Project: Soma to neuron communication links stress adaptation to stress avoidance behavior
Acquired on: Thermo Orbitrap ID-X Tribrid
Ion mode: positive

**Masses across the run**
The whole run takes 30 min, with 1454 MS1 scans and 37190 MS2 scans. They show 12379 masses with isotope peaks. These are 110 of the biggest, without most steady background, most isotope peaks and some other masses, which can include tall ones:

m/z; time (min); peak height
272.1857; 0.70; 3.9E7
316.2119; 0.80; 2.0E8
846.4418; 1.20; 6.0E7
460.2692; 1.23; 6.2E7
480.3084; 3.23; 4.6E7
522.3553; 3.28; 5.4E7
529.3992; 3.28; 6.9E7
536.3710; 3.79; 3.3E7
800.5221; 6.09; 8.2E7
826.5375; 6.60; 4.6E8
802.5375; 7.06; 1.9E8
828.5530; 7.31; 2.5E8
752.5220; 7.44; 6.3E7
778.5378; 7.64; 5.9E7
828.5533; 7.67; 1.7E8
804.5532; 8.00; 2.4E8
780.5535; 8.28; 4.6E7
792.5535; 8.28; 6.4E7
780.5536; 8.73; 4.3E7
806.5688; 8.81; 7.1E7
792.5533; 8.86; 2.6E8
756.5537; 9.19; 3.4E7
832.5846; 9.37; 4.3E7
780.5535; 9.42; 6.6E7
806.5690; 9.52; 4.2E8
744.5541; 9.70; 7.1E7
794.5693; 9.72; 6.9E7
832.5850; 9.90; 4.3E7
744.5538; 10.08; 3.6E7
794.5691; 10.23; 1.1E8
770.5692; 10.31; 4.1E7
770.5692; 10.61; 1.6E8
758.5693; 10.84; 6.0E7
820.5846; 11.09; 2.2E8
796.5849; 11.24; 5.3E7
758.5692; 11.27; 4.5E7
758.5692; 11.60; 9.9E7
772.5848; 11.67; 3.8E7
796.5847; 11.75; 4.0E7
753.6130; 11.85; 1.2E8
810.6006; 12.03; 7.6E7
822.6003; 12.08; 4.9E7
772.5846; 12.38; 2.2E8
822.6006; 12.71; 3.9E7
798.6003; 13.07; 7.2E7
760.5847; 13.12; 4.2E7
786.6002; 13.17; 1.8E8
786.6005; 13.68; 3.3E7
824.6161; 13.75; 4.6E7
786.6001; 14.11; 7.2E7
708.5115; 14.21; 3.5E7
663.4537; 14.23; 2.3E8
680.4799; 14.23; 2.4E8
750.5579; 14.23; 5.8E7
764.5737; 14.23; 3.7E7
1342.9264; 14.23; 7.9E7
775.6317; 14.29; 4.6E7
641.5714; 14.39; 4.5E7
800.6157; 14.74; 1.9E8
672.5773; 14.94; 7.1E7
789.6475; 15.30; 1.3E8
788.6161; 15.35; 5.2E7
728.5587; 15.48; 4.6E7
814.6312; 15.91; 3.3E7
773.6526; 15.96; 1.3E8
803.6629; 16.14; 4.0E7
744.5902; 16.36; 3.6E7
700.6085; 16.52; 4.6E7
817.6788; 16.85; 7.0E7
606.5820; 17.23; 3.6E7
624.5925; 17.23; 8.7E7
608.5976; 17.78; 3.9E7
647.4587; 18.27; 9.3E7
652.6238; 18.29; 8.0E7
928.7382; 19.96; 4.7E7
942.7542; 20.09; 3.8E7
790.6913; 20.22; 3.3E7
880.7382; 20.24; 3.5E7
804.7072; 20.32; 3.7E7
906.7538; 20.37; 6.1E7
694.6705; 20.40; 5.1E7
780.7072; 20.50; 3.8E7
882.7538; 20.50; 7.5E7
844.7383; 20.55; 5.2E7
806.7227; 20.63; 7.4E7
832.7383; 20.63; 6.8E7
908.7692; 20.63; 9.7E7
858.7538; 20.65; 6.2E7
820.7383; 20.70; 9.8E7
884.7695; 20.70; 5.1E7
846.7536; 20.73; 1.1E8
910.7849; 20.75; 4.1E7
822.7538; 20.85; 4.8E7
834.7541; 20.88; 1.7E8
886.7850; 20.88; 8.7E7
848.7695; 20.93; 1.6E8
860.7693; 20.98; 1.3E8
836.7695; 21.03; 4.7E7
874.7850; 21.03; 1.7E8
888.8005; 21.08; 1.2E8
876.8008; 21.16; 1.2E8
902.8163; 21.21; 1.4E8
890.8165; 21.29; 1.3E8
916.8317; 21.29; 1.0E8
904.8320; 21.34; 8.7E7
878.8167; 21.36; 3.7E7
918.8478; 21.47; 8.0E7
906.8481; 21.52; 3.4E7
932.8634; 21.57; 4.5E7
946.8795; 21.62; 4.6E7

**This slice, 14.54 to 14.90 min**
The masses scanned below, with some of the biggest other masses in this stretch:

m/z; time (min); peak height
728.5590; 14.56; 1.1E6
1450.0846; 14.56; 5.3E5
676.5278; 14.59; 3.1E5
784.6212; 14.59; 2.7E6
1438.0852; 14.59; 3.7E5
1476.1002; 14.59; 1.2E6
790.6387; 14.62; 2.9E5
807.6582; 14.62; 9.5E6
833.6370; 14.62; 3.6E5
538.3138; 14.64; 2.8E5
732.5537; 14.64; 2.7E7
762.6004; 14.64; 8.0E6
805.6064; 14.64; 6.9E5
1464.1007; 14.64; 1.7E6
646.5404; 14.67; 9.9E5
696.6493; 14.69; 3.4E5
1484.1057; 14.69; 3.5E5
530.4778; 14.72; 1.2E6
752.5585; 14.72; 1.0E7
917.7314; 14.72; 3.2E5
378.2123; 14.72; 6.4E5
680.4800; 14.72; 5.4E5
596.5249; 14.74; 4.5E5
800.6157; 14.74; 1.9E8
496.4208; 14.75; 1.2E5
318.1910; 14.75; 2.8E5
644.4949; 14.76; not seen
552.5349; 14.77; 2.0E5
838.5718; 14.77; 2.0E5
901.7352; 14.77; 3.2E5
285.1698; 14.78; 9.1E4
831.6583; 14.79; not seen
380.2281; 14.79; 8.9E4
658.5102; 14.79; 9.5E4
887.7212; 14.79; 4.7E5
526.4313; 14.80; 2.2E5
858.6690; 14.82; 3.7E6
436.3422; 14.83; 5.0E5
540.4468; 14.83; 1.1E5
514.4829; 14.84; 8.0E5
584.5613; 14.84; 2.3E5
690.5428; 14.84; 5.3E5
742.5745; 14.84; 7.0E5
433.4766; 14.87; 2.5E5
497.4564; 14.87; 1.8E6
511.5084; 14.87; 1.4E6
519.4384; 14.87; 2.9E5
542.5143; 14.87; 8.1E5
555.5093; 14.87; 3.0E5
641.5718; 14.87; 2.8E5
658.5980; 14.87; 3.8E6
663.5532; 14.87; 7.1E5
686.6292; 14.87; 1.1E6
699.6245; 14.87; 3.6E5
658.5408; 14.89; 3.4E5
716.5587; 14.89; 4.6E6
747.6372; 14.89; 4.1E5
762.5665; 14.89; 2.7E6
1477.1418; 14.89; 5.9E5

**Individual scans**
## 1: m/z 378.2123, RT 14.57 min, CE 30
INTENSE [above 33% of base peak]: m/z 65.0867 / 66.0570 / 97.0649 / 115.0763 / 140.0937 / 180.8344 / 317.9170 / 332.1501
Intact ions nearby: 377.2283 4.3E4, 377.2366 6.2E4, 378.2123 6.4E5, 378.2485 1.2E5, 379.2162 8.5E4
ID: Best ion formula, uncertain: C17H32NO8+. A better scan would help confirm this. Some main peaks are unassigned, so the spectrum may be mixed.

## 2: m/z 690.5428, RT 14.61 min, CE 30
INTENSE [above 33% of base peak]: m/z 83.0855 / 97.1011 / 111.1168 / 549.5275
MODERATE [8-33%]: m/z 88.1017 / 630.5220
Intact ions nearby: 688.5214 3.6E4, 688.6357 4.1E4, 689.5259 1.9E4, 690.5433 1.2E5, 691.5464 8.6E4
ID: Composition C38H77NO7P+; not identified further.
Peak formulas, by exact mass: m/z 83.0855 C6H11+ | m/z 97.1011 C7H13+ | m/z 111.1168 C8H15+ | m/z 630.5220 C36H73NO5P+ (loss of C2H4O2)

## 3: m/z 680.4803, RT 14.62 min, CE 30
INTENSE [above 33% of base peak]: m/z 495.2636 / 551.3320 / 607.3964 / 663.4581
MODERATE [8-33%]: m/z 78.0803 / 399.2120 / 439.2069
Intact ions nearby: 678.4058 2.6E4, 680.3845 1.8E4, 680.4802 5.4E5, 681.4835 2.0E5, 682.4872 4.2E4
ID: Best ion formula, uncertain: C42H67NO4P+. A better scan would help confirm this.

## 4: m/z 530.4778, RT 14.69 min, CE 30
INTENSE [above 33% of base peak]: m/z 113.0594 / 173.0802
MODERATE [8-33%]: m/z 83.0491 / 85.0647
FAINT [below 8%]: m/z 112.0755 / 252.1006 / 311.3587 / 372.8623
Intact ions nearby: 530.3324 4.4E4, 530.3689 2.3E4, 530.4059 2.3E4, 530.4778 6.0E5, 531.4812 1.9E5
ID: Composition C31H64NO5+; not identified further.
Peak formulas, by exact mass: m/z 83.0491 C5H7O+ | m/z 85.0647 C5H9O+ | m/z 113.0594 C6H9O2+ | m/z 173.0802 C8H13O4+

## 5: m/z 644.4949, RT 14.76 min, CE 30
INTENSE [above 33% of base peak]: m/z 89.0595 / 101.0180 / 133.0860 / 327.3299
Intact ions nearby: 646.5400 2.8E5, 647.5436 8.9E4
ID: Tentatively CCCCCCCCCCCCOCCOCCOCCOCCOCCOCCOCCOCCOCCOCCO or a related isomer (C32H66O11, [M+NH4]+).
Peak formulas, by exact mass: m/z 89.0595 C4H9O2+ | m/z 133.0860 C6H13O3+

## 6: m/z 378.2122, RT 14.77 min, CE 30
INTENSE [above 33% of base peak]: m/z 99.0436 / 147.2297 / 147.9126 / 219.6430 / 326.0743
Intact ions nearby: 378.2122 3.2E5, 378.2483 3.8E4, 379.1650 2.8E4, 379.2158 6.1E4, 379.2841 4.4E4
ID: Best ion formula, uncertain: C17H32NO8+. A better scan would help confirm this. Some main peaks are unassigned, so the spectrum may be mixed.

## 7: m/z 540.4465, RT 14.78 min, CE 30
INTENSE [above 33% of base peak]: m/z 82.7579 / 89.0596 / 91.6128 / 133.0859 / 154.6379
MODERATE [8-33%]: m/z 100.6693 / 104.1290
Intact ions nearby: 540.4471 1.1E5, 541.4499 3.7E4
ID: Ion C28H62NO8+, likely [M+NH4]+ of C28H58O8; structure open. Some main peaks are unassigned, so the spectrum may be mixed.

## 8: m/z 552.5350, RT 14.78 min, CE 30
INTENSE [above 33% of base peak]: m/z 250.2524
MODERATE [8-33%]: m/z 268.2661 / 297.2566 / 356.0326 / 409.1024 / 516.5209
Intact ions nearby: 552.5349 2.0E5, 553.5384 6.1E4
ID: Tentatively the lipid Cer 35:1;O2 (C35H69NO3, [M+H]+).
Peak formulas, by exact mass: m/z 250.2524 C17H32N+ | m/z 297.2566 C22H33+

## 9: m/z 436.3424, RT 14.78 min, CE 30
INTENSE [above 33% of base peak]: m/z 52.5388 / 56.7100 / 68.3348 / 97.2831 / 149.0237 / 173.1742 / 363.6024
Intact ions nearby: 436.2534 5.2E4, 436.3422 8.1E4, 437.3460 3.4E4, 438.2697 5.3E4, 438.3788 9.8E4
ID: Composition C26H46NO4+; not identified further. A better scan would help confirm this. Some main peaks are unassigned, so the spectrum may be mixed.

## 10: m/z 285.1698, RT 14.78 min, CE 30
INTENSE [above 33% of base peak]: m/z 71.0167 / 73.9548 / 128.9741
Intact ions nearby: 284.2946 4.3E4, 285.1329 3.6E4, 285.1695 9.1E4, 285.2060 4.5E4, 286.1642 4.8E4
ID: Best ion formula, uncertain: C15H25O5+. Another ion of the same compound would help confirm this. Some main peaks are unassigned, so the spectrum may be mixed.

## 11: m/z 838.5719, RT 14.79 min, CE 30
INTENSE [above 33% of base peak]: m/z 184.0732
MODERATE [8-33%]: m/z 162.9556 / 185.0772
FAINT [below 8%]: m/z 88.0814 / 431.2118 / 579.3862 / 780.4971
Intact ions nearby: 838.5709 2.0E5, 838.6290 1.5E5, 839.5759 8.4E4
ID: Best ion formula, uncertain: C45H86KNO8P+.
Peak formulas, by exact mass: m/z 162.9556 C2H5KO4P+

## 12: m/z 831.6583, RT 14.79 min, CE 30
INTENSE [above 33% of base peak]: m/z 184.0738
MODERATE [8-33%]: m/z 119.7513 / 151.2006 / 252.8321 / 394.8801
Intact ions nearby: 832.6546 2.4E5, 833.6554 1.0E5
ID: Likely the lipid PC 38:2 (C46H88NO8P, [M+NH4]+).
Peak formulas, by exact mass: m/z 184.0738 C5H15NO4P+

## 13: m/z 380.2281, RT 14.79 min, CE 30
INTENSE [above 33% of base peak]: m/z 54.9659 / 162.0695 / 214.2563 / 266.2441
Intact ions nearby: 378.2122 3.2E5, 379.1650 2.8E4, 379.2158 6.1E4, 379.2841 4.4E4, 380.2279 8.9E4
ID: Best ion formula, uncertain: C17H34NO8+. Another ion of the same compound would help confirm this. Some main peaks are unassigned, so the spectrum may be mixed.

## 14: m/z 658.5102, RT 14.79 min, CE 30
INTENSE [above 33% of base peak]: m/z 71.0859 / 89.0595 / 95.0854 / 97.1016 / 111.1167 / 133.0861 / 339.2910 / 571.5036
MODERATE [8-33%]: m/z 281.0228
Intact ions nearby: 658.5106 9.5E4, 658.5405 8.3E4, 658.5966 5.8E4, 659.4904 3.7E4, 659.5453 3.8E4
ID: Best ion formula, uncertain: C33H72NO11+. The spectrum may be mixed.
Peak formulas, by exact mass: m/z 71.0859 C5H11+ | m/z 89.0595 C4H9O2+ | m/z 95.0854 C7H11+ | m/z 97.1016 C7H13+ | m/z 111.1167 C8H15+ | m/z 133.0861 C6H13O3+ | m/z 339.2910 C24H37N+•

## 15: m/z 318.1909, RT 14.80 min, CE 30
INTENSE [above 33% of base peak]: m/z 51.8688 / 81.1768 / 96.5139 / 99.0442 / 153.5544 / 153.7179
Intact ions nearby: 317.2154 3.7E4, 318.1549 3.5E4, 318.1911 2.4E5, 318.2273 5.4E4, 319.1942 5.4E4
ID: Composition C15H28NO6+; not identified further. A better scan would help confirm this. Some main peaks are unassigned, so the spectrum may be mixed.

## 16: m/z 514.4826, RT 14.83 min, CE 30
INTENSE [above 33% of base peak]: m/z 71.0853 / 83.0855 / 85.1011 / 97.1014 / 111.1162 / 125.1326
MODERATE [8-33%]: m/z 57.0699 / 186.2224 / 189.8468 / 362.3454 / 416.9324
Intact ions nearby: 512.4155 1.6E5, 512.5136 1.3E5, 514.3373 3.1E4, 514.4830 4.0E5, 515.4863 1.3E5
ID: Composition C31H64NO4+; not identified further.
Peak formulas, by exact mass: m/z 57.0699 C4H9+ | m/z 71.0853 C5H11+ | m/z 83.0855 C6H11+ | m/z 85.1011 C6H13+ | m/z 97.1014 C7H13+ | m/z 111.1162 C8H15+ | m/z 125.1326 C9H17+

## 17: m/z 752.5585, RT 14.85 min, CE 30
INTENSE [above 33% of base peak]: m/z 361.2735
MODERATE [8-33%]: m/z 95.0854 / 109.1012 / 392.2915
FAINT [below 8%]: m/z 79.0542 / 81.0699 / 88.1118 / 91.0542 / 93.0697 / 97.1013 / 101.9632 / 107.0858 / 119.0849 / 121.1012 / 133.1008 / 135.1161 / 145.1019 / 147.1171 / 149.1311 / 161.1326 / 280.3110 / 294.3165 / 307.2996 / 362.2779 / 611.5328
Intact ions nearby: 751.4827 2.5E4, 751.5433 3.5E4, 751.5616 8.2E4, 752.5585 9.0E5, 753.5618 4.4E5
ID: Tentative: PE O-38:5 (C43H78NO7P, [M+H]+).
Peak formulas, by exact mass: m/z 91.0542 C7H7+ | m/z 93.0697 C7H9+ | m/z 95.0854 C7H11+ | m/z 107.0858 C8H11+ | m/z 109.1012 C8H13+ | m/z 119.0849 C9H11+ | m/z 121.1012 C9H13+ | m/z 133.1008 C10H13+ | m/z 135.1161 C10H15+ | m/z 145.1019 C11H13+ | m/z 147.1171 C11H15+ | m/z 161.1326 C12H17+ | m/z 361.2735 C23H37O3+ | m/z 392.2915 C20H43NO4P+

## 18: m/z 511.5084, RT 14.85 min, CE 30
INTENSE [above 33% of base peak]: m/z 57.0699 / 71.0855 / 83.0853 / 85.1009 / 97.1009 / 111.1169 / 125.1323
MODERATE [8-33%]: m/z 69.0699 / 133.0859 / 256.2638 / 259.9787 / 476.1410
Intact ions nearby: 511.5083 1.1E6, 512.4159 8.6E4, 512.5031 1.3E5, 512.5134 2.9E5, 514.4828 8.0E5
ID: Ion C33H67O3+, likely [M+H]+ of C33H66O3; structure open.
Peak formulas, by exact mass: m/z 57.0699 C4H9+ | m/z 69.0699 C5H9+ | m/z 71.0855 C5H11+ | m/z 83.0853 C6H11+ | m/z 85.1009 C6H13+ | m/z 97.1009 C7H13+ | m/z 111.1169 C8H15+ | m/z 125.1323 C9H17+

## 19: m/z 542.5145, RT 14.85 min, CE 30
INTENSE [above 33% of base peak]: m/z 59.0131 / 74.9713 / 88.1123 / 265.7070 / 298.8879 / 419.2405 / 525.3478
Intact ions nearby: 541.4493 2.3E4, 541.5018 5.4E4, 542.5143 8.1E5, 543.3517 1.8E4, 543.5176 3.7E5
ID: Best ion formula, uncertain: C33H68NO4+. A better scan would help confirm this. Some main peaks are unassigned, so the spectrum may be mixed.

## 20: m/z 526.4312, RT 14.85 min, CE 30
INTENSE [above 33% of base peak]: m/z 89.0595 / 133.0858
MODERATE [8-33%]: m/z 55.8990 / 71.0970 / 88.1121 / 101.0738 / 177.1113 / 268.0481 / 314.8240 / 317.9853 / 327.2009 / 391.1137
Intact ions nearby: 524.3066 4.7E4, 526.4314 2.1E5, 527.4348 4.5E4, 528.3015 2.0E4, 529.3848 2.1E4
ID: Ion C27H60NO8+, likely [M+NH4]+ of C27H56O8; structure open.
Chance of each structure for C27H56O8 [M+NH4]+: 26% CCCCCCCCCCCCCOCCOCCOCCOCCOCCOCCOCCO | 6% CCCCCCCCCCCC(C)OCCOCCOCCOCCOCCOCCOCCO (in silico) | 68% other
Peak formulas, by exact mass: m/z 327.2009 C14H31O8+ (loss of C13H29N)

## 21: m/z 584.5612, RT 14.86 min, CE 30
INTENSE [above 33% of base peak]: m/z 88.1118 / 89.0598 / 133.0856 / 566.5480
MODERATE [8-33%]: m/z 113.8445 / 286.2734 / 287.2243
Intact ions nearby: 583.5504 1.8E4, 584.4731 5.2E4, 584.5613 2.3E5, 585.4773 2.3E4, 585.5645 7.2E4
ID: Ion C36H74NO4+, likely [M+H]+ of C36H73NO4; structure open.
Peak formulas, by exact mass: m/z 88.1118 C5H14N+ | m/z 286.2734 C17H36NO2+ | m/z 566.5480 C36H72NO3+ (loss of H2O)

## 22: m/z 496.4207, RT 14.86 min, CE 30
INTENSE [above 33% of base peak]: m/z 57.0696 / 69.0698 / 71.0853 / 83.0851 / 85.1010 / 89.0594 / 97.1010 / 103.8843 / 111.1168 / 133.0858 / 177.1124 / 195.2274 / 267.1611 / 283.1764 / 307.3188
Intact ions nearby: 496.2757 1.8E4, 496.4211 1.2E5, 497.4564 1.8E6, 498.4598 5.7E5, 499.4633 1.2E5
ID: Ion C26H58NO7+, likely [M+NH4]+ of C26H54O7; structure open.
Chance of each structure for C26H54O7 [M+NH4]+: 46% 3,6,9,12,15,18-Hexaoxadotriacontan-1-ol, CCCCCCCCCCCCCCOCCOCCOCCOCCOCCOCCO | 54% other
Peak formulas, by exact mass: m/z 57.0696 C4H9+ | m/z 69.0698 C5H9+ | m/z 71.0853 C5H11+ | m/z 83.0851 C6H11+ | m/z 85.1010 C6H13+ | m/z 97.1010 C7H13+ | m/z 111.1168 C8H15+

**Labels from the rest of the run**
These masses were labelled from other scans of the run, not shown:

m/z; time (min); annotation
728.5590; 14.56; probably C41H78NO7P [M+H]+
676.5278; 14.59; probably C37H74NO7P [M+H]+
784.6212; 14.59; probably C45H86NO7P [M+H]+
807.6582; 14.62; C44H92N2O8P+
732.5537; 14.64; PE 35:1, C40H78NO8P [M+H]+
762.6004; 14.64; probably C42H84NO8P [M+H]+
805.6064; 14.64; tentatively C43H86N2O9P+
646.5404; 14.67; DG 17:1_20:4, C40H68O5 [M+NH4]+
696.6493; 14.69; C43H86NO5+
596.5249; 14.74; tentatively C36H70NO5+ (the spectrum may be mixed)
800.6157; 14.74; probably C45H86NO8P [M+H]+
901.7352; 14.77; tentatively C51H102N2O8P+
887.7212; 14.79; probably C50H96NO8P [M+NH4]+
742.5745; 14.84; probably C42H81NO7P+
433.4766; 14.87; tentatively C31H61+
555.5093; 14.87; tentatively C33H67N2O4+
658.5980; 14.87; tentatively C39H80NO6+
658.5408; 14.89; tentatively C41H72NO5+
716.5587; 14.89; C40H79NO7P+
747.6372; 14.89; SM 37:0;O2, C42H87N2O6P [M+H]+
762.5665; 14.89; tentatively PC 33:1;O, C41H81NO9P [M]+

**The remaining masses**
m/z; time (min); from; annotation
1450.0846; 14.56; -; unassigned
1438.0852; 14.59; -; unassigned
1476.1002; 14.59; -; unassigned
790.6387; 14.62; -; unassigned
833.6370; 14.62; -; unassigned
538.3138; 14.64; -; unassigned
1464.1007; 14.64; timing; probably [2M+H]+ of the molecule that gives 732.5537 (PE 35:1)
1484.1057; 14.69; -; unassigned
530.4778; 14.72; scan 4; C31H64NO5+
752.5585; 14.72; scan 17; tentatively PE O-38:5 or an isomer, C43H78NO7P [M+H]+
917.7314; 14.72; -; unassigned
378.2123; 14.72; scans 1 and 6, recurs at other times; tentatively C17H32NO8+ (the spectrum may be mixed) (perhaps background, or a peak's tail)
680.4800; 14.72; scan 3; tentatively C42H67NO4P+
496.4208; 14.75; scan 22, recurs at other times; probably C26H54O7 [M+NH4]+ (perhaps background, or a peak's tail)
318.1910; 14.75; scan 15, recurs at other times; probably C15H28NO6+ (the spectrum may be mixed) (perhaps background, or a peak's tail)
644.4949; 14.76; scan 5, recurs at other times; tentatively CCCCCCCCCCCCOCCOCCOCCOCCOCCOCCOCCOCCOCCOCCO or an isomer, C32H66O11 [M+NH4]+, usually a lab contaminant (not in the survey scan, so doubtful) (perhaps background, or a peak's tail)
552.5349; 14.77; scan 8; tentatively Cer 35:1;O2, C35H69NO3 [M+H]+
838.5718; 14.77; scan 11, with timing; probably [M+K]+ of the molecule that gives 800.6157 (C45H86NO8P)
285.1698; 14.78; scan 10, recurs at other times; tentatively C15H25O5+ (the spectrum may be mixed) (perhaps background, or a peak's tail)
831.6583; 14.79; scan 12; likely PC 38:2, C46H88NO8P [M+NH4]+ (not in the survey scan, so doubtful)
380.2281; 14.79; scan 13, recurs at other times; tentatively C17H34NO8+ (the spectrum may be mixed) (perhaps background, or a peak's tail)
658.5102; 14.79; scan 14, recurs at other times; tentatively C33H72NO11+ (the spectrum may be mixed) (perhaps background, or a peak's tail)
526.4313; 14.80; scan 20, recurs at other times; probably C27H56O8 [M+NH4]+ (perhaps background, or a peak's tail)
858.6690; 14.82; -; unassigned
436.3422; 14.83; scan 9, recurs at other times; probably C26H46NO4+ (the spectrum may be mixed) (perhaps background, or a peak's tail)
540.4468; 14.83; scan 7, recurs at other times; probably C28H58O8 [M+NH4]+ (the spectrum may be mixed) (perhaps background, or a peak's tail)
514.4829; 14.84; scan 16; C31H64NO4+, which with 497.4564 and 519.4384 fits [M+NH4]+ of C31H60O4
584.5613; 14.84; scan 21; probably C36H73NO4 [M+H]+
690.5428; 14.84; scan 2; C38H77NO7P+
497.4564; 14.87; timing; probably [M+H]+ of the molecule that gives 514.4829 (C31H60O4)
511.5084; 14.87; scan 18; probably C33H66O3 [M+H]+
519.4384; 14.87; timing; probably [M+Na]+ of the molecule that gives 514.4829 (C31H60O4)
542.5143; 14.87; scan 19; tentatively C33H68NO4+ (the spectrum may be mixed)
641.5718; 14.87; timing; probably [M+H]+ of the molecule that gives 658.5980 (tentatively C39H76O6)
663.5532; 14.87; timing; probably [M+Na]+ of the molecule that gives 658.5980 (tentatively C39H76O6)
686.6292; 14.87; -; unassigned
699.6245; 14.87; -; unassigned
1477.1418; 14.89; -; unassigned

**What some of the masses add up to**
- At 14.64 min, 2 masses probably come from one molecule, PE 35:1 (C40H78NO8P): 732.5537 [M+H]+ and 1464.1007 [2M+H]+.
- At 14.74 min, 2 masses probably come from one molecule, C45H86NO8P: 800.6157 [M+H]+ and 838.5718 [M+K]+.
- At 14.84 min, 3 masses probably come from one molecule, C31H60O4: 514.4829 [M+NH4]+, 497.4564 [M+H]+ and 519.4384 [M+Na]+.
- At 14.87 min, 3 masses probably come from one molecule, C39H76O6: 658.5980 [M+NH4]+, 641.5718 [M+H]+ and 663.5532 [M+Na]+.